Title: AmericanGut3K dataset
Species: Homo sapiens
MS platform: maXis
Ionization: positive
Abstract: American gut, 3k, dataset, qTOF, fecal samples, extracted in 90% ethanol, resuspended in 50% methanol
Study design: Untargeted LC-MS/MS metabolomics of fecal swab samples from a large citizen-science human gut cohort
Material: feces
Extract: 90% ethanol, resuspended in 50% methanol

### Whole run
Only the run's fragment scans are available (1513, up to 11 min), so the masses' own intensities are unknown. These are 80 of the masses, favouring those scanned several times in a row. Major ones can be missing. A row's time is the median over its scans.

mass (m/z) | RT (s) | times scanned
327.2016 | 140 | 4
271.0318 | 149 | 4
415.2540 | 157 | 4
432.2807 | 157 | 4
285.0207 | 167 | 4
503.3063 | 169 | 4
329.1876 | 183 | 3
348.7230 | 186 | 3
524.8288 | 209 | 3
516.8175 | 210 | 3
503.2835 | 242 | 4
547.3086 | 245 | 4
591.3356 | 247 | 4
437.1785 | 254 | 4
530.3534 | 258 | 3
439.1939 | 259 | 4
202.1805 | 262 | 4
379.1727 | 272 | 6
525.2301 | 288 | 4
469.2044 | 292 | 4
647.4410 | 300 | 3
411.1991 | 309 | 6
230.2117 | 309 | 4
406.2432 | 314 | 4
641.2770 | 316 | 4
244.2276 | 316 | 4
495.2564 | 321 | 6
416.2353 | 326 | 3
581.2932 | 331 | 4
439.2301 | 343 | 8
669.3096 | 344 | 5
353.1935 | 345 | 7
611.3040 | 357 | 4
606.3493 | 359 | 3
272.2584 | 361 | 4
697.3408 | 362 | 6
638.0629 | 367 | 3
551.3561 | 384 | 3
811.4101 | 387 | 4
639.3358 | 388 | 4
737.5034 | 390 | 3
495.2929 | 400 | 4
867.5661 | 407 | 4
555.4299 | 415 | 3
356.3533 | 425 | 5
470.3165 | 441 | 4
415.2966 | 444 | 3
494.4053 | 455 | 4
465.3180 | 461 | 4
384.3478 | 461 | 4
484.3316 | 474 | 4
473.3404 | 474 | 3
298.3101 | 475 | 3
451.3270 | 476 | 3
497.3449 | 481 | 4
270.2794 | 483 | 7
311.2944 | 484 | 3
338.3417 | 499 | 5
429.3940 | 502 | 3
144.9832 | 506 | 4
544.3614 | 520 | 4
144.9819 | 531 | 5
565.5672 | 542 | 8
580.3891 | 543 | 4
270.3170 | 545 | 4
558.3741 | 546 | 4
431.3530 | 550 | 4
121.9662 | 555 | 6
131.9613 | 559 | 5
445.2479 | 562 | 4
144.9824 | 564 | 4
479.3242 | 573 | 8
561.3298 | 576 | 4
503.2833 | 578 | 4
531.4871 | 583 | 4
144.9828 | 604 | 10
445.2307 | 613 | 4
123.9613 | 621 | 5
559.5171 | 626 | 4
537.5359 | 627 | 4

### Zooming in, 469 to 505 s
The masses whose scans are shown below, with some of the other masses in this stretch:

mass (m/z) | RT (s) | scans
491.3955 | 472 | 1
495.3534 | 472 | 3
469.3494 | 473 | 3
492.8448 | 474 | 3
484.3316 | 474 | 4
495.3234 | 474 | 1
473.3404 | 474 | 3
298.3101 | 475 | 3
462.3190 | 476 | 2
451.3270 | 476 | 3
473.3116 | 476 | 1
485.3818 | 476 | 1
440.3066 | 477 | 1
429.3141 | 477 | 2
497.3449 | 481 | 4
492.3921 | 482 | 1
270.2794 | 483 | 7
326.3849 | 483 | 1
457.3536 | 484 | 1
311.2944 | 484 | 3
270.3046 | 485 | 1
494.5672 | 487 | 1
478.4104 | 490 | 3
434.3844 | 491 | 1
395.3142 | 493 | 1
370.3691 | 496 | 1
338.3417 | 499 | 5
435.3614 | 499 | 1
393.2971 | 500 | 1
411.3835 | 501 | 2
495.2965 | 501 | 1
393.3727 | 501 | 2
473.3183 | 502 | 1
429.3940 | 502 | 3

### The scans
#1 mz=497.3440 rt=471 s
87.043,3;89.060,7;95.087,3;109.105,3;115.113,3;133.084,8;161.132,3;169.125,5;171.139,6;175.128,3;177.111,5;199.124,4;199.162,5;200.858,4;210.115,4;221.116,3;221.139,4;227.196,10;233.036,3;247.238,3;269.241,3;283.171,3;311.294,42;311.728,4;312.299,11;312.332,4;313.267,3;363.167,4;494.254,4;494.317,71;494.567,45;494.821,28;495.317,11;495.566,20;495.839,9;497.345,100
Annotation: Tentative composition C28H49O7+. This scan alone may not settle the call. Some main peaks are unassigned, so the spectrum may be mixed.

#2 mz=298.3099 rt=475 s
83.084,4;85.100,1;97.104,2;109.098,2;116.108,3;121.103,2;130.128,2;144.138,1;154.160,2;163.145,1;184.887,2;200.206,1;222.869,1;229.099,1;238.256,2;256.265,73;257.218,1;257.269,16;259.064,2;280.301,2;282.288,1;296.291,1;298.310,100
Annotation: Ion C19H40NO+, likely [M+H]+ of C19H39NO; structure open. This scan alone may not settle the call.
Possible structures for C19H39NO [M+H]+ (probability):
Palmitoylisopropylamide, CCCCCCCCCCCCCCCC(=O)NC(C)C, p=14%
Hexadecanoic acid propylamide, CCCCCCCCCCCCCCCC(=O)NCCC, p=7%
other, p=79%
Assigned peaks:
298.310 C19H40NO+ (precursor)
256.265 C16H34NO+ (C3H6 lost)
116.108 C6H14NO+ (C13H26 lost)

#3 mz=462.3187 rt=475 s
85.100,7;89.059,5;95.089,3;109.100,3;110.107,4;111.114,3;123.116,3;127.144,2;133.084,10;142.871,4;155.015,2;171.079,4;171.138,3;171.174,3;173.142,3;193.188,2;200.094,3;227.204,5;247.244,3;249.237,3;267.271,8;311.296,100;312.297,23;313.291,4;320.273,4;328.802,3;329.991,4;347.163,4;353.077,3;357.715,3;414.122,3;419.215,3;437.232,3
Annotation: Tentative composition C27H44NO5+. This scan alone may not settle the call.

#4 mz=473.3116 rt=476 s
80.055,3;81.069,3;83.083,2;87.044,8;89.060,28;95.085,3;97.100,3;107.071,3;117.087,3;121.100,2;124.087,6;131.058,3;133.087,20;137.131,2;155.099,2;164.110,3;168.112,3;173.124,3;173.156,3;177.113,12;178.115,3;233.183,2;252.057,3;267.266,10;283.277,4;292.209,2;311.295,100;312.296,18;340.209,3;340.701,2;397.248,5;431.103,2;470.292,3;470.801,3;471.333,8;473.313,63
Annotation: Tentative composition C25H45O8+. This scan alone may not settle the call.
Assigned peaks:
473.313 C25H45O8+ (precursor)
311.295 C20H39O2+ (C5H6O6 lost)
89.060 C4H9O2+
87.044 C4H7O2+

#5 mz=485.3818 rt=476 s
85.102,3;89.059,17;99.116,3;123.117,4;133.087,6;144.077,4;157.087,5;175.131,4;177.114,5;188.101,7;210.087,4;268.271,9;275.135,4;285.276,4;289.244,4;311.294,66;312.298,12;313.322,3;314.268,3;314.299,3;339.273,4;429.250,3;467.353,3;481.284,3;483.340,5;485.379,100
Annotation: Tentative composition C28H53O6+. This scan alone may not settle the call.
Possible structures for C28H52O6 [M+H]+ (probability):
C=C(C)C(=O)OCCOCCOCCOC(=O)CCCCCCCCCCCCCCCCC, p=20%
other, p=80%
Assigned peaks:
485.379 C28H53O6+ (precursor)
311.294 C20H39O2+ (C8H14O4 lost)
123.117 C9H15+
99.116 C7H15+
85.102 C6H13+

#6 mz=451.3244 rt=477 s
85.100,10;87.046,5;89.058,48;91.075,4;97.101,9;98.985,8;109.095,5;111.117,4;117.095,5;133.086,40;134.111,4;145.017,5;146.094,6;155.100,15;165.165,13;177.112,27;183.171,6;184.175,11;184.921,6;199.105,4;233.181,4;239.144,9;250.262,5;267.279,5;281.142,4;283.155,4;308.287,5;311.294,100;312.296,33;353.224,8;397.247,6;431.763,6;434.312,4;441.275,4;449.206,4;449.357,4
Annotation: Ranked ion formulas (unconfirmed): C23H47O8+ 0.08. Fragments with one fitting formula: 97.101 C7H13+, 89.058 C4H9O2+, 85.100 C6H13+. Often a marker: 89.058 (polyethylene glycol unit); isomers are possible.

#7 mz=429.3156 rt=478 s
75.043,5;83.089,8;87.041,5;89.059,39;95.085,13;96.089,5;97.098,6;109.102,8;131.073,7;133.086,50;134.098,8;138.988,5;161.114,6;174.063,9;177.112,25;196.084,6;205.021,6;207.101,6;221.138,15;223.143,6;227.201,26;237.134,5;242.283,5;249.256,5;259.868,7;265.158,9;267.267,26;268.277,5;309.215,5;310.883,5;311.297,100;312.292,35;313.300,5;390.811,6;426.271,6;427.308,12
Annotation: Fragments with one fitting formula: 109.102 C8H13+, 95.085 C7H11+, 89.059 C4H9O2+. Often a marker: 89.059 (polyethylene glycol unit); isomers are possible.

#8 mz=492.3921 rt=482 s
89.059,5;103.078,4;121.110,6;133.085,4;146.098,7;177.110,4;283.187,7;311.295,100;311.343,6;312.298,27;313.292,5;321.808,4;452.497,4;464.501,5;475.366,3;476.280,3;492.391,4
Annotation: Tentative composition C26H54NO7+. Another ion of the same compound would help confirm this.
Assigned peaks:
492.391 C26H54NO7+ (precursor)
311.295 C20H39O2+ (C6H15NO5 lost)

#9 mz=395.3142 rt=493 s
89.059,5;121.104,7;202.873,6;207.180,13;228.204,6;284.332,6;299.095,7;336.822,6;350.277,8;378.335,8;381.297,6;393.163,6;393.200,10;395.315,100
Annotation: Tentative composition C24H43O4+. This scan alone may not settle the call.

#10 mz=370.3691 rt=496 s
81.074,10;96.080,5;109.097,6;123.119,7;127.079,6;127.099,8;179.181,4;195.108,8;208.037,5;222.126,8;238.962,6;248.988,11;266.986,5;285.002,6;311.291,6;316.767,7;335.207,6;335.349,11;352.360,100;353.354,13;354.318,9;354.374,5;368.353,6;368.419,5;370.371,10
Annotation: Tentative composition C23H48NO2+.

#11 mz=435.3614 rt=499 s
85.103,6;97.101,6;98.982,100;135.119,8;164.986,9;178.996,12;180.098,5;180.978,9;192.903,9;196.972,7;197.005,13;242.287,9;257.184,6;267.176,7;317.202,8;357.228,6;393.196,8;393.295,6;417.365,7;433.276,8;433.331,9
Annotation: Ion formula C24H52O4P+; adduct and structure open. This scan alone may not settle the call. Some main peaks are unassigned, so the spectrum may be mixed.

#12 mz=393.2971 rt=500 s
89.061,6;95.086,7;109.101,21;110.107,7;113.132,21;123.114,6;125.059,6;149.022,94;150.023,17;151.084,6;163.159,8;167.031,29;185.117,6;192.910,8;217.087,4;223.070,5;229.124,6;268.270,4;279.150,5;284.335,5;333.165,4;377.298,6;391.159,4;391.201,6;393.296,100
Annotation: Tentative composition C22H42NaO4+.

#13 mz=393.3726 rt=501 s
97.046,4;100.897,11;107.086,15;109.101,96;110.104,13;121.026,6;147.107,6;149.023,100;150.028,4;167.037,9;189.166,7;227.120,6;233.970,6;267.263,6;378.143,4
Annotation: Tentative composition C26H49O2+. This scan alone may not settle the call.

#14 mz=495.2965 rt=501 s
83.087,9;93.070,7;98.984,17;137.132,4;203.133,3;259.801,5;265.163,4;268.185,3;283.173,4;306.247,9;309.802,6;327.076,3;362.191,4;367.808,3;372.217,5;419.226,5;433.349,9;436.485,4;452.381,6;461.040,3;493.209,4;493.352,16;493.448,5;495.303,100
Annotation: Tentative composition C29H45NaO3P+. Another ion of the same compound would help confirm this.

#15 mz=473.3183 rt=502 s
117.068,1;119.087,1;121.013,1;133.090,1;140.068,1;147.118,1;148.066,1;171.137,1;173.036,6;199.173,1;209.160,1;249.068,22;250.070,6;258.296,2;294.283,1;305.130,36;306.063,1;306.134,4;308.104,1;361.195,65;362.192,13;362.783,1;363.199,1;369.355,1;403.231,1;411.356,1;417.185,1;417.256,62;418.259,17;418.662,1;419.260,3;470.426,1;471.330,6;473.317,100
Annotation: Tentative composition C31H41N2O2+. This scan alone may not settle the call.

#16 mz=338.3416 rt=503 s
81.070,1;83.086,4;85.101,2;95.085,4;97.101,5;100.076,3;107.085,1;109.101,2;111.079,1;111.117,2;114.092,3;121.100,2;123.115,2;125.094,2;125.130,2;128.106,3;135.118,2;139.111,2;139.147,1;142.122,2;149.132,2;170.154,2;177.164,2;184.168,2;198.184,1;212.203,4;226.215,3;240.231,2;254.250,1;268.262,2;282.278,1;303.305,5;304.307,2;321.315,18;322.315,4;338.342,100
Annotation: A weak lead: FA 22:1 amide, C22H43NO, [M+H]+.
Assigned peaks:
338.342 C22H44NO+ (precursor)
321.315 C22H41O+ (NH3 lost)
303.305 C22H39+ (H2O + NH3 lost)
282.278 C18H36NO+ (C4H8 lost)
268.262 C17H34NO+ (C5H10 lost)
240.231 C15H30NO+ (C7H14 lost)
226.215 C14H28NO+ (C8H16 lost)
198.184 C12H24NO+ (C10H20 lost)
184.168 C11H22NO+ (C11H22 lost)
177.164 C13H21+
170.154 C10H20NO+ (C12H24 lost)
149.132 C11H17+
142.122 C8H16NO+ (C14H28 lost)
139.111 C9H15O+ (C13H29N lost)
121.100 C9H13+
114.092 C6H12NO+
111.117 C8H15+
109.101 C8H13+
107.085 C8H11+
100.076 C5H10NO+
97.101 C7H13+
95.085 C7H11+
85.101 C6H13+
83.086 C6H11+
81.070 C6H9+

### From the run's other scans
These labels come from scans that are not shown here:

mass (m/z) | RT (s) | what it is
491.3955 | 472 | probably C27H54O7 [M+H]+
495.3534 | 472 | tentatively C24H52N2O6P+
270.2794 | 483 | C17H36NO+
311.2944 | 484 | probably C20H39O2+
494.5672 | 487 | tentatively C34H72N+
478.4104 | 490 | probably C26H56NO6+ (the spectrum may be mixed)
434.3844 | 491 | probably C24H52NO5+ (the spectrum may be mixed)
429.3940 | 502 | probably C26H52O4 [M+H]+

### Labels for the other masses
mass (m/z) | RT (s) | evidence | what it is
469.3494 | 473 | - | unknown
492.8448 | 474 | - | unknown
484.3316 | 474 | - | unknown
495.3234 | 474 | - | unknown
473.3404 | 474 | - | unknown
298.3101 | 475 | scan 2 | probably C19H39NO [M+H]+
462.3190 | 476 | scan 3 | tentatively C27H44NO5+
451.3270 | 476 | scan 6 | unknown
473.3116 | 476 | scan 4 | tentatively C25H45O8+
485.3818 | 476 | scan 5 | tentatively C28H53O6+
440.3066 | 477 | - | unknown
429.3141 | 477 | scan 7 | unknown
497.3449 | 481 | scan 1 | tentatively C28H49O7+ (the spectrum may be mixed)
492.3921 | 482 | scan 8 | tentatively C26H54NO7+
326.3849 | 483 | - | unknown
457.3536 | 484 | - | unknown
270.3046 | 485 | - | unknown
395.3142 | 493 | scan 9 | tentatively C24H43O4+
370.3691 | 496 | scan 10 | tentatively C23H48NO2+
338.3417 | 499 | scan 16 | tentatively FA 22:1 amide, C22H43NO [M+H]+, usually a lab contaminant
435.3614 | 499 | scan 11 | probably C24H52O4P+ (the spectrum may be mixed)
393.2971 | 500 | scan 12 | tentatively C22H42NaO4+
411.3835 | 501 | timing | probably [M+H-H2O]+ of the molecule that gives 429.3940 (C26H52O4)
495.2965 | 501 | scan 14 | tentatively C29H45NaO3P+
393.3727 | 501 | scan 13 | tentatively C26H49O2+
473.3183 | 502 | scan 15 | tentatively C31H41N2O2+

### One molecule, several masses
- At 502 s, 2 masses probably come from one molecule, C26H52O4: 429.3940 [M+H]+ and 411.3835 [M+H-H2O]+.